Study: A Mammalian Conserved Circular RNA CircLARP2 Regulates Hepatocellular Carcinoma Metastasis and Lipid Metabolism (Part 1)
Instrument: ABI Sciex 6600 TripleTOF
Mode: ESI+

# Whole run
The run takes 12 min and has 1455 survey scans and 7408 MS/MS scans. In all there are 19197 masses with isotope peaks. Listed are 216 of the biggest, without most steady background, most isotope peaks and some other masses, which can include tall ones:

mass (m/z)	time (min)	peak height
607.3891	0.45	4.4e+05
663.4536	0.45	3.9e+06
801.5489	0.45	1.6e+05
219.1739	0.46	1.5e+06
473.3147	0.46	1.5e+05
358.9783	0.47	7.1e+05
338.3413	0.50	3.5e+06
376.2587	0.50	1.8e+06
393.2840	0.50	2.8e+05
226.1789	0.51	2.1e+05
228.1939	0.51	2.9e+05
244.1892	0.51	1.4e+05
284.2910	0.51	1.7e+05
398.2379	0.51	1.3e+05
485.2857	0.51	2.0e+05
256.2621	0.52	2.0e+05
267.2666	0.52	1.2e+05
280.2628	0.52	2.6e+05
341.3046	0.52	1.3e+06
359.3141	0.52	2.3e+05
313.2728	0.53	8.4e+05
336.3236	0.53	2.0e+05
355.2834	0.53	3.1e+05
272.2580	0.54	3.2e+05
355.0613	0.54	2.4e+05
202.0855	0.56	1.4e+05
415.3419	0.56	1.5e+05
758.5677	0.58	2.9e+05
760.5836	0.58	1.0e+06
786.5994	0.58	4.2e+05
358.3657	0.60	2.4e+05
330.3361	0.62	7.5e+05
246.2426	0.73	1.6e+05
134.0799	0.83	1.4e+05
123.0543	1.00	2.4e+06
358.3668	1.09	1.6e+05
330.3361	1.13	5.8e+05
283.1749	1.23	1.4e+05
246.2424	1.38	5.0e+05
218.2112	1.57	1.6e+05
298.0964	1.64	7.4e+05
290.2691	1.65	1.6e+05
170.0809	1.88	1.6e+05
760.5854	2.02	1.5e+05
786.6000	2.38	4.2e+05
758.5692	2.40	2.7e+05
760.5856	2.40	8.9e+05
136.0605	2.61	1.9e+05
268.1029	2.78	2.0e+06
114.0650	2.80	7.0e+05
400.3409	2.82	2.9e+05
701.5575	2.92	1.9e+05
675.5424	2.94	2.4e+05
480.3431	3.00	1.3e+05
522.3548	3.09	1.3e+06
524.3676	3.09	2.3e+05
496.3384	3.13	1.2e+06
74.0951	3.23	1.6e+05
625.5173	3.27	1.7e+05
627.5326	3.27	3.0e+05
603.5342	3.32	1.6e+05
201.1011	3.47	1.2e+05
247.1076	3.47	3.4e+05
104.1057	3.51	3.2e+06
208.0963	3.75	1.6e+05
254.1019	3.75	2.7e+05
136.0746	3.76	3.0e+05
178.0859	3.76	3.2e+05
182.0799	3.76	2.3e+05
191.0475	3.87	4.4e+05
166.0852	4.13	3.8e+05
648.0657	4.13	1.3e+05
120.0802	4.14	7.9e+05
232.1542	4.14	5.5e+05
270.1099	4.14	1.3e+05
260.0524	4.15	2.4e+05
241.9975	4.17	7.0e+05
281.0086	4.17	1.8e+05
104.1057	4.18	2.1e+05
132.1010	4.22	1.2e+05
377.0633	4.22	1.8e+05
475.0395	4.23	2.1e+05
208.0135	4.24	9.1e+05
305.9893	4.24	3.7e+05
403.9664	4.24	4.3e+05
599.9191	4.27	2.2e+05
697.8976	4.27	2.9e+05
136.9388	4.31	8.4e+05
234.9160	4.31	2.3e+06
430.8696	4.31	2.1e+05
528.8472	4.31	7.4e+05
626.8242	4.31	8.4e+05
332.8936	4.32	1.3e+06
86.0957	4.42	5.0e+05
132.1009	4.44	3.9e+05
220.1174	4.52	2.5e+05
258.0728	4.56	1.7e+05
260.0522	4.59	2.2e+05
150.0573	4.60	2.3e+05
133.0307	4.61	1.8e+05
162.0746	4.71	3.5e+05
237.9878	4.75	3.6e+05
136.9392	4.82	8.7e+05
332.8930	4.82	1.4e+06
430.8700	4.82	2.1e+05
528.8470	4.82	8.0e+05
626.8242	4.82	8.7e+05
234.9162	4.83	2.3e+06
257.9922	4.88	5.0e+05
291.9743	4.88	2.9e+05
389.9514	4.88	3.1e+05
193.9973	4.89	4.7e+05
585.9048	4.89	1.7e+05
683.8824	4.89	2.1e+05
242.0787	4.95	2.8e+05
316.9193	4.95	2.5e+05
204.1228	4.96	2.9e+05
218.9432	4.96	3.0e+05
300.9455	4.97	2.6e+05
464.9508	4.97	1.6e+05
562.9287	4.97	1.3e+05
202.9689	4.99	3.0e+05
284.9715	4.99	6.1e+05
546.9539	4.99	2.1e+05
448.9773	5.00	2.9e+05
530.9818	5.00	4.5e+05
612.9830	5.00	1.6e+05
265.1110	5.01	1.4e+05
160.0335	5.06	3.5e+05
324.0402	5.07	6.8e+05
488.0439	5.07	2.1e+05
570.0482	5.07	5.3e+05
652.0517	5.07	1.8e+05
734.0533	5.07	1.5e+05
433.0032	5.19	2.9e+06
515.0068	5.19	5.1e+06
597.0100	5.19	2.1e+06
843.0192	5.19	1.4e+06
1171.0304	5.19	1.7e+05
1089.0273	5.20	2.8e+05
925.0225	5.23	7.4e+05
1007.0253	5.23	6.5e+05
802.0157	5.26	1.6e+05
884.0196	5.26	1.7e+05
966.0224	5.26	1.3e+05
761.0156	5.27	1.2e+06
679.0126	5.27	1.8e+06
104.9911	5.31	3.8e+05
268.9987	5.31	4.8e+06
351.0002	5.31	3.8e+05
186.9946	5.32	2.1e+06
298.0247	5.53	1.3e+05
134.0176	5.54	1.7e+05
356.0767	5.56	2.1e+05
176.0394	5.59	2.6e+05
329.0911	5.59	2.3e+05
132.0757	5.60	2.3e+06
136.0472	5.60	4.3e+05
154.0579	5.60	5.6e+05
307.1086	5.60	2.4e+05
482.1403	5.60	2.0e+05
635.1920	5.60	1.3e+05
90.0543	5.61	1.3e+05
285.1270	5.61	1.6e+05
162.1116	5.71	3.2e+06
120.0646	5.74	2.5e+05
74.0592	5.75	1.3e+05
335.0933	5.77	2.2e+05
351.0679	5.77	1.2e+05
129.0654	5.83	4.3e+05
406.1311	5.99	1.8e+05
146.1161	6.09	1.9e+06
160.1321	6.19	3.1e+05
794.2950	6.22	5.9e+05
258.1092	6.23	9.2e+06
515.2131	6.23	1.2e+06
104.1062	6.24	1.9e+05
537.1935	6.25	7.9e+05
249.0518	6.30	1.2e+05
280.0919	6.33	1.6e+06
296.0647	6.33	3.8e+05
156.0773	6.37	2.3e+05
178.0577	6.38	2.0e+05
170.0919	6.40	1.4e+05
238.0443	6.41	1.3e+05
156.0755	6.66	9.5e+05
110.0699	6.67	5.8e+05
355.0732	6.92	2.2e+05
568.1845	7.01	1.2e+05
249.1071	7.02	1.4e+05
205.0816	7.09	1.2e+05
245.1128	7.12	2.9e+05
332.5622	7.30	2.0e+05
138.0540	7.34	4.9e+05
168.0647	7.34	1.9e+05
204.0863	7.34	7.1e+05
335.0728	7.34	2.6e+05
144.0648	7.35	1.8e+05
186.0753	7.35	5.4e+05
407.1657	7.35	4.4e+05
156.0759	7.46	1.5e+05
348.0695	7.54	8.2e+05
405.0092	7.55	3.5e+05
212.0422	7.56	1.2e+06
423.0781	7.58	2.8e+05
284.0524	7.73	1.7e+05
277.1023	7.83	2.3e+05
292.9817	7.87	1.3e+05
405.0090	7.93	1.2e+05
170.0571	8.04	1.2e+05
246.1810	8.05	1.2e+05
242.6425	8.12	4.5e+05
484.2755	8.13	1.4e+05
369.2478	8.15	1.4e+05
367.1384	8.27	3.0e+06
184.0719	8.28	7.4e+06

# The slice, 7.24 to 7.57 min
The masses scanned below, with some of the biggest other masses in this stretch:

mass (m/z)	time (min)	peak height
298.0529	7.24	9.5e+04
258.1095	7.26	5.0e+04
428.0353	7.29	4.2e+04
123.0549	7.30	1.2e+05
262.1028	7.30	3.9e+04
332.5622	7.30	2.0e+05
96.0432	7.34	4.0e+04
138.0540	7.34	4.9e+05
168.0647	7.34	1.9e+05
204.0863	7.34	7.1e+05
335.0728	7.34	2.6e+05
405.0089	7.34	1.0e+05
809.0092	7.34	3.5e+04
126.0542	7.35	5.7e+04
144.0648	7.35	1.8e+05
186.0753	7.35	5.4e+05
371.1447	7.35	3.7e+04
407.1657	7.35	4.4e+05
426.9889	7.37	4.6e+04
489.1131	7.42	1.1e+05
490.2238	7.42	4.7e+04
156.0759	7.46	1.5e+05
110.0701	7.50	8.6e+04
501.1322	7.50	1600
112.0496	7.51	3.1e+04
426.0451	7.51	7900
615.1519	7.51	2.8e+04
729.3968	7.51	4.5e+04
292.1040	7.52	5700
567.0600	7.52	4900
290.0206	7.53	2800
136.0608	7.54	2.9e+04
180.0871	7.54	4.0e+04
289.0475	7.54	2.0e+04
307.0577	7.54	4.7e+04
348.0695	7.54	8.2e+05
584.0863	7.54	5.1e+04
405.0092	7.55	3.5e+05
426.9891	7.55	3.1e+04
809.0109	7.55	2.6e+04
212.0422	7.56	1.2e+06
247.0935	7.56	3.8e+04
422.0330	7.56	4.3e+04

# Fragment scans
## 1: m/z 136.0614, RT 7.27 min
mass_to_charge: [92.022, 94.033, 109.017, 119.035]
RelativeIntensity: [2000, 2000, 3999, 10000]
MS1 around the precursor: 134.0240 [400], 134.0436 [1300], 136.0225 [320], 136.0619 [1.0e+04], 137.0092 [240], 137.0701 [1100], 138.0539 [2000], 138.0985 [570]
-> Ion formula C5H6N5+; adduct and structure open. (p = 1.00).
Fragment ions:
  119.035 C5H3N4+ (loss of NH3)

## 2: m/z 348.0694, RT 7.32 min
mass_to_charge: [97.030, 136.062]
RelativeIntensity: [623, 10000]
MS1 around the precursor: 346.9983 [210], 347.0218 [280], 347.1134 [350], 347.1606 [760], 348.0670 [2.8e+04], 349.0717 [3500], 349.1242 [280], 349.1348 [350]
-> [M+H]+ of C10H14N5O7P; best candidate, uncertain: adenosine 5'-monophosphate, Nc1ncnc2c1ncn2C1OC(COP(=O)(O)O)C(O)C1O. (p = 0.68).
Possible structures for C10H14N5O7P [M+H]+ (probability):
  adenosine 5'-monophosphate, Nc1ncnc2c1ncn2C1OC(COP(=O)(O)O)C(O)C1O: 0.68
  2'-Adenylic acid, Nc1ncnc2c1ncn2C1OC(CO)C(O)C1OP(=O)(O)O: 0.04
  3'-AMP, Nc1ncnc2c1ncn2C1OC(CO)C(OP(=O)(O)O)C1O: 0.03
  not listed: 0.25

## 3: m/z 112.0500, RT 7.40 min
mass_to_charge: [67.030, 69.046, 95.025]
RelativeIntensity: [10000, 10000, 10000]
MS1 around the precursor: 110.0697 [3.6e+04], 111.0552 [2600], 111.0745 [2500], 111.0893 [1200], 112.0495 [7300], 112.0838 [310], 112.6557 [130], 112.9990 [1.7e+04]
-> Ion formula C4H6N3O+; adduct and structure open. A better scan would help confirm this.

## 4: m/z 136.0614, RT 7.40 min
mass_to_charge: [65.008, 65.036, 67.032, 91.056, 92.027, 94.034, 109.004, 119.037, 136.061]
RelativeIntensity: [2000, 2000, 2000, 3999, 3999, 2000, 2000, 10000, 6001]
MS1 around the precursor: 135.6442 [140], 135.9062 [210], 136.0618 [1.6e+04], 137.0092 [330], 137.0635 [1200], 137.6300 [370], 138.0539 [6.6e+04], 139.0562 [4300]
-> Ion formula C5H6N5+; adduct and structure open. A better scan would help confirm this. Some main peaks are unassigned, so the spectrum may be mixed.

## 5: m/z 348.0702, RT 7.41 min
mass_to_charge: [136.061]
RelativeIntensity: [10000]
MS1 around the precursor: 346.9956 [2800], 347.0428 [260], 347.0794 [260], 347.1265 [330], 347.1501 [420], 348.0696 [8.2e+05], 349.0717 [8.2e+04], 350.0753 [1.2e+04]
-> Tentatively adenosine 5'-monophosphate, Nc1ncnc2c1ncn2C1OC(COP(=O)(O)O)C(O)C1O or a related isomer (C10H14N5O7P, [M+H]+). (p = 0.61).
Possible structures for C10H14N5O7P [M+H]+ (probability):
  adenosine 5'-monophosphate, Nc1ncnc2c1ncn2C1OC(COP(=O)(O)O)C(O)C1O: 0.48
  not listed: 0.52

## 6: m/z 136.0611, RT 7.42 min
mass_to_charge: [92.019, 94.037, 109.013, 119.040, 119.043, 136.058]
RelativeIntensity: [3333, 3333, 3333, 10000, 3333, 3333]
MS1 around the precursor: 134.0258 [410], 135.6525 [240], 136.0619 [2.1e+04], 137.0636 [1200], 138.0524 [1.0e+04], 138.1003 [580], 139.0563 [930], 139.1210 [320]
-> Appears at about the same time as scan 5, which has this ion among its fragments, so it may be a piece formed before the scan. From this scan alone: Tentative composition C5H6N5+. Some main peaks are unassigned, so the spectrum may be mixed.

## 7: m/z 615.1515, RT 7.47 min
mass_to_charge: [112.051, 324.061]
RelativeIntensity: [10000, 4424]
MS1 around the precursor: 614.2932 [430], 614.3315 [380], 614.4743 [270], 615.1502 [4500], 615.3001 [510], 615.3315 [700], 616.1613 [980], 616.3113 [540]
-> Likely CMP-N-acetyl-beta-neuraminate, CC(=O)NC1C(O)CC(OP(=O)(O)OCC2OC(n3ccc(N)nc3=O)C(O)C2O)(C(=O)O)OC1C(O)C(O)CO (C20H31N4O16P, [M+H]+). (p = 0.79).
Possible structures for C20H31N4O16P [M+H]+ (probability):
  CMP-N-acetyl-beta-neuraminate, CC(=O)NC1C(O)CC(OP(=O)(O)OCC2OC(n3ccc(N)nc3=O)C(O)C2O)(C(=O)O)OC1C(O)C(O)CO: 0.79
  not listed: 0.21

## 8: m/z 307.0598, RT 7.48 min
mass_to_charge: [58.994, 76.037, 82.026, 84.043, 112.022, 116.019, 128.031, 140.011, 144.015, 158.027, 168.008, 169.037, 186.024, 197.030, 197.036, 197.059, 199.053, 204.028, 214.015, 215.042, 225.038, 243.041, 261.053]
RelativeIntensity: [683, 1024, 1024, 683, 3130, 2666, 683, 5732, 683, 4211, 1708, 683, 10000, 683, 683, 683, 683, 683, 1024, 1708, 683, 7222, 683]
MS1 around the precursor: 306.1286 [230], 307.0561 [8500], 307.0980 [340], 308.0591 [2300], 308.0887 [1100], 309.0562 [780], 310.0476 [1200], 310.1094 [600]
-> Ion C10H15N2O7S+, likely [M+H]+ of C10H14N2O7S; structure open. (p = 0.94).
Fragment ions:
  58.994 C2H3S+
  84.043 C4H6NO+
  112.022 C5H6NS+ (loss of C5H9NO7)
  158.027 C6H8NO2S+ (loss of C4H7NO5)
  199.053 C8H11N2O2S+ (loss of C2H4O5)
  204.028 C10H6NO4+
  214.015 C8H8NO4S+ (loss of C2H7NO3)
  225.038 C10H9O6+
  243.041 C9H11N2O4S+ (loss of CH2O2 + H2O)
  261.053 C9H13N2O5S+ (loss of CH2O2)

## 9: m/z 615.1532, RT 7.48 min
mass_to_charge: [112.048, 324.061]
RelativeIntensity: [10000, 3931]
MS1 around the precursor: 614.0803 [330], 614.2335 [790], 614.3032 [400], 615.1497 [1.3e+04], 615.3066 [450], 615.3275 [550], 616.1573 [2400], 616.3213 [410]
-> Ion formula C20H32N4O16P+; adduct and structure open.

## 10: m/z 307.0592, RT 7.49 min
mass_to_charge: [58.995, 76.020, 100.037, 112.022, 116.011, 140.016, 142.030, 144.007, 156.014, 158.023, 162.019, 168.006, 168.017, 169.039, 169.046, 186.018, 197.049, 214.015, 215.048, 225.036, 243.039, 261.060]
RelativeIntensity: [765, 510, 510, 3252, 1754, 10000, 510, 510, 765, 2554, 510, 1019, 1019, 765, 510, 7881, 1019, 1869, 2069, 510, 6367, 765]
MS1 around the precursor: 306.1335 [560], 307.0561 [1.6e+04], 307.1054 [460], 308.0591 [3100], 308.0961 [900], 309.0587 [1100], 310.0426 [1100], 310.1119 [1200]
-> Ion C10H15N2O7S+, likely [M+H]+ of C10H14N2O7S; structure open. (p = 0.85).
Fragment ions:
  58.995 C2H3S+
  76.020 C2H6NS+
  112.022 C5H6NS+ (loss of C5H9NO7)
  140.016 C6H6NOS+ (loss of C4H9NO6)
  142.030 C6H8NOS+ (loss of C4H7NO6)
  156.014 C2H6NO7+ (loss of C8H9NS)
  169.046 C3H9N2O6+ (loss of C7H6OS)
  214.015 C8H8NO4S+ (loss of C2H7NO3)
  215.048 C8H11N2O3S+ (loss of C2H4O4)
Possible structures for C10H14N2O7S [M+H]+ (probability):
  N-(4-oxoglutaryl)-cysteinylglycine, O=C(O)CNC(=O)C(CS)NC(=O)CCC(=O)C(=O)O: 0.20
  O=C(O)CCC(=O)C(=O)NC(CS)C(=O)NCC(=O)O (in silico): 0.03
  not listed: 0.77

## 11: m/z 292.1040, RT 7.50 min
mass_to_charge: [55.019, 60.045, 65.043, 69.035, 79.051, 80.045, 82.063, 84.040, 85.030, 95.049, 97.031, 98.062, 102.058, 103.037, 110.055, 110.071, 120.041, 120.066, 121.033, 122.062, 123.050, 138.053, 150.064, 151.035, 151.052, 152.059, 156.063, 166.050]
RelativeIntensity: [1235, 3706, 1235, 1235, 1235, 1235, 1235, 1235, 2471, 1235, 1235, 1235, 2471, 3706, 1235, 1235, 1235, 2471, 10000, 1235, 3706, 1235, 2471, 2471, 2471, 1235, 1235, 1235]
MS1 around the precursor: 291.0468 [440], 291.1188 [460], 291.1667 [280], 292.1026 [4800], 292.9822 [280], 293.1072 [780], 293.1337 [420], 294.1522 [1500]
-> Ion formula C11H18NO8+; adduct and structure open. A better scan would help confirm this. Some main peaks are unassigned, so the spectrum may be mixed.

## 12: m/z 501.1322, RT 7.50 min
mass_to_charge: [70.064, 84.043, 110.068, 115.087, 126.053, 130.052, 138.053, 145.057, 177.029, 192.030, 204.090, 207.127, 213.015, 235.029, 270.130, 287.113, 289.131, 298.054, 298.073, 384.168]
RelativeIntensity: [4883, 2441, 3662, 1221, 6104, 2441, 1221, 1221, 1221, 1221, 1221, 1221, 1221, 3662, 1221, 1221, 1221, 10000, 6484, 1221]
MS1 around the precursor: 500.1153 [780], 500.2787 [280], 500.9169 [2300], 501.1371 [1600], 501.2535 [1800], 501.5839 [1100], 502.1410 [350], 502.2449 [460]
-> Neutral losses: C8H13NO5 to 298.054. Fragments with one fitting formula: 115.087 C5H11N2O+, 70.064 C4H8N+. Often a marker: 70.064 (proline immonium); isomers are possible. No formula scored well. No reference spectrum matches. The spectrum may be mixed.

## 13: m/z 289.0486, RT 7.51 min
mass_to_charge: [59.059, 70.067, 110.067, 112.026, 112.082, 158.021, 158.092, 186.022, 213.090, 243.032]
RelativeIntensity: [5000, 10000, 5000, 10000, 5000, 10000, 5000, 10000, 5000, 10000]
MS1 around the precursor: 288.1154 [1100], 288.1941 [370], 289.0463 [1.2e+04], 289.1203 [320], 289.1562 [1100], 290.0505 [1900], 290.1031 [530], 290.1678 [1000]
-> Tentative composition C10H13N2O6S+. A better scan would help confirm this.

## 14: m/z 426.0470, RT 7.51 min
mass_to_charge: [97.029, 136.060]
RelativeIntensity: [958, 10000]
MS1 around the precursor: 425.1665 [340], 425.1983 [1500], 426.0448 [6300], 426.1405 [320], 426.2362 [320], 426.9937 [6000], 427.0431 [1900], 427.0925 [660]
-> Ion C11H17N5O9PS+, likely [M+H]+ of C11H16N5O9PS; structure open. (p = 0.85).
Fragment ions:
  97.029 C5H5O2+
Possible structures for C11H16N5O9PS [M+H]+ (probability):
  CS(=O)(=O)OP(=O)(O)OCC1OC(n2cnc3c(N)ncnc32)C(O)C1O (in silico): 0.19
  Nc1ncnc2c1ncn2C1OC(COP(=O)(O)CS(=O)(=O)O)C(O)C1O: 0.04
  not listed: 0.77

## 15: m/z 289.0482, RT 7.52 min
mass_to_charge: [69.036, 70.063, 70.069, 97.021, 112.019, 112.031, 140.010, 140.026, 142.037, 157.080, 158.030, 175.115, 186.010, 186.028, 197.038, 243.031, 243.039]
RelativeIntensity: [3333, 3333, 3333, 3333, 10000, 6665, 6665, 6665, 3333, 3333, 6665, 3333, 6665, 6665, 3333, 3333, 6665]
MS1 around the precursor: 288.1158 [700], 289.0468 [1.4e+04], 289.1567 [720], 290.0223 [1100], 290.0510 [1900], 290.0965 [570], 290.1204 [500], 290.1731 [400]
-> Ion C10H13N2O6S+, likely [M+H]+ of C10H12N2O6S; structure open. A better scan would help confirm this. (p = 0.84).
Fragment ions:
  157.080 C7H13N2S+ (loss of C3O6)
  197.038 C8H9N2O2S+ (loss of C2H4O4)

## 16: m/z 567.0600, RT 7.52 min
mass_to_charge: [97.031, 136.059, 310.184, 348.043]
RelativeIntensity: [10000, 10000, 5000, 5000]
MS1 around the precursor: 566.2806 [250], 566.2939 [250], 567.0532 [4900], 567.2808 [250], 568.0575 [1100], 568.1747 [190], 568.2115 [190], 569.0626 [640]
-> Tentative composition C15H25N2O17P2+. (p = 0.52).
Fragment ions:
  136.059 C4H10NO4+

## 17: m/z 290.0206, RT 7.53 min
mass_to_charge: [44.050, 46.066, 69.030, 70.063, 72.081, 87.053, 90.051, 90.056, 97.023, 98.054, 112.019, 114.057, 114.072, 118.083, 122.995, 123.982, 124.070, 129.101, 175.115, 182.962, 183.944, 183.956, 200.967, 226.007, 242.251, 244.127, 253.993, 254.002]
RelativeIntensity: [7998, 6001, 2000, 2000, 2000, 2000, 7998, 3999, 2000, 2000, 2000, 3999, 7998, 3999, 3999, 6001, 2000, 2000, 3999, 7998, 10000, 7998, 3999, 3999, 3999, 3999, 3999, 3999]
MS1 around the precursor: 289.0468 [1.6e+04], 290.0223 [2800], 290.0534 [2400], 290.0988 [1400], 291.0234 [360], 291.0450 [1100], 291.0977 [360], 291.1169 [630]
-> Fragments with one fitting formula: 90.056 C3H8NO2+, 72.081 C4H10N+, 46.066 C2H8N+, 44.050 C2H6N+. No formula scored well. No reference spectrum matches. The spectrum may be mixed.

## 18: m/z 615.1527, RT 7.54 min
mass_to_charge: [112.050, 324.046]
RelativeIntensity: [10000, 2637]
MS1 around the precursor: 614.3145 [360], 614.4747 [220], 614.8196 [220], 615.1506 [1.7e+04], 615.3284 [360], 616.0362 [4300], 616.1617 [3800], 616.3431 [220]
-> [M+H]+ of C20H31N4O16P; best candidate, uncertain: CMP-N-acetyl-beta-neuraminate, CC(=O)NC1C(O)CC(OP(=O)(O)OCC2OC(n3ccc(N)nc3=O)C(O)C2O)(C(=O)O)OC1C(O)C(O)CO. (p = 0.66).
Fragment ions:
  112.050 C4H6N3O+
Possible structures for C20H31N4O16P [M+H]+ (probability):
  CMP-N-acetyl-beta-neuraminate, CC(=O)NC1C(O)CC(OP(=O)(O)OCC2OC(n3ccc(N)nc3=O)C(O)C2O)(C(=O)O)OC1C(O)C(O)CO: 0.66
  not listed: 0.34

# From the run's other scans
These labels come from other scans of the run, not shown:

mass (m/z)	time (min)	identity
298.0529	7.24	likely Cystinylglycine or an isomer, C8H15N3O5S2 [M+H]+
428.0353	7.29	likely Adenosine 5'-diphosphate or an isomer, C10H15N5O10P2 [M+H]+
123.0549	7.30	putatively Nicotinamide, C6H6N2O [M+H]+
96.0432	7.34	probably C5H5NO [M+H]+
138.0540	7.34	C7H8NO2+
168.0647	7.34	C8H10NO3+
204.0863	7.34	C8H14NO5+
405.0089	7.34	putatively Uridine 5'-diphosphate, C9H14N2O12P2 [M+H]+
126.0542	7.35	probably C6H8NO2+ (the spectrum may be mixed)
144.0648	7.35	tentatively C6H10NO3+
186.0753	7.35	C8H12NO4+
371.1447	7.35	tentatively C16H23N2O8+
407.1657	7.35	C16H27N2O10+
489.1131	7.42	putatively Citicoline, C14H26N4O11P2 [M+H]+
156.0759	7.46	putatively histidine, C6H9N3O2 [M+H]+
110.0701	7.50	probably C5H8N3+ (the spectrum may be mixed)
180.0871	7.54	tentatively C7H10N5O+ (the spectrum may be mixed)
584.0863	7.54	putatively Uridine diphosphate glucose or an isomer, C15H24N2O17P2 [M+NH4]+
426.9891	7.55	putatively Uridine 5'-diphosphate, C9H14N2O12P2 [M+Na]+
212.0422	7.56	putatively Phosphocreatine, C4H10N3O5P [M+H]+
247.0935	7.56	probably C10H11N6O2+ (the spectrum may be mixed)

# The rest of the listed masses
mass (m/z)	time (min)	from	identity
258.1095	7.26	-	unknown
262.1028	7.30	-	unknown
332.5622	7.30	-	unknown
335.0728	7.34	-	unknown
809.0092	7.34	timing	probably [2M+H]+ of the molecule that gives 405.0089 (putatively Uridine 5'-diphosphate)
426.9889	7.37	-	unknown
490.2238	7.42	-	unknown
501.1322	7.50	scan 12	unknown
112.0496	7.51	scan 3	probably C4H6N3O+
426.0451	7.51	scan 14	probably C11H16N5O9PS [M+H]+
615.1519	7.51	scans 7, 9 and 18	likely CMP-N-acetyl-beta-neuraminate, C20H31N4O16P [M+H]+
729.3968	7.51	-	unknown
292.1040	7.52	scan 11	probably C11H18NO8+ (the spectrum may be mixed)
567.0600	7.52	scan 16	tentatively C15H25N2O17P2+
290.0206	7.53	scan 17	unknown
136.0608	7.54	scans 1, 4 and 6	C5H6N5+
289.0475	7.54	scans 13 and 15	probably C10H12N2O6S [M+H]+
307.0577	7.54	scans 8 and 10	probably C10H14N2O7S [M+H]+
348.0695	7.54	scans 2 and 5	tentatively adenosine 5'-monophosphate, C10H14N5O7P [M+H]+
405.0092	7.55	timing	probably [M+H]+ of the molecule that gives 426.9891 (putatively Uridine 5'-diphosphate)
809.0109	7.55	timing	probably [2M+H]+ of the molecule that gives 426.9891 (putatively Uridine 5'-diphosphate)
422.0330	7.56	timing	probably [M+NH4]+ of the molecule that gives 426.9891 (putatively Uridine 5'-diphosphate)

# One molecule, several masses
- At 7.34 min, 2 masses probably come from one molecule, putatively Uridine 5'-diphosphate (C9H14N2O12P2): 405.0089 [M+H]+ and 809.0092 [2M+H]+.
- At 7.55 min, 4 masses probably come from one molecule, putatively Uridine 5'-diphosphate (C9H14N2O12P2): 426.9891 [M+Na]+, 405.0092 [M+H]+, 422.0330 [M+NH4]+ and 809.0109 [2M+H]+.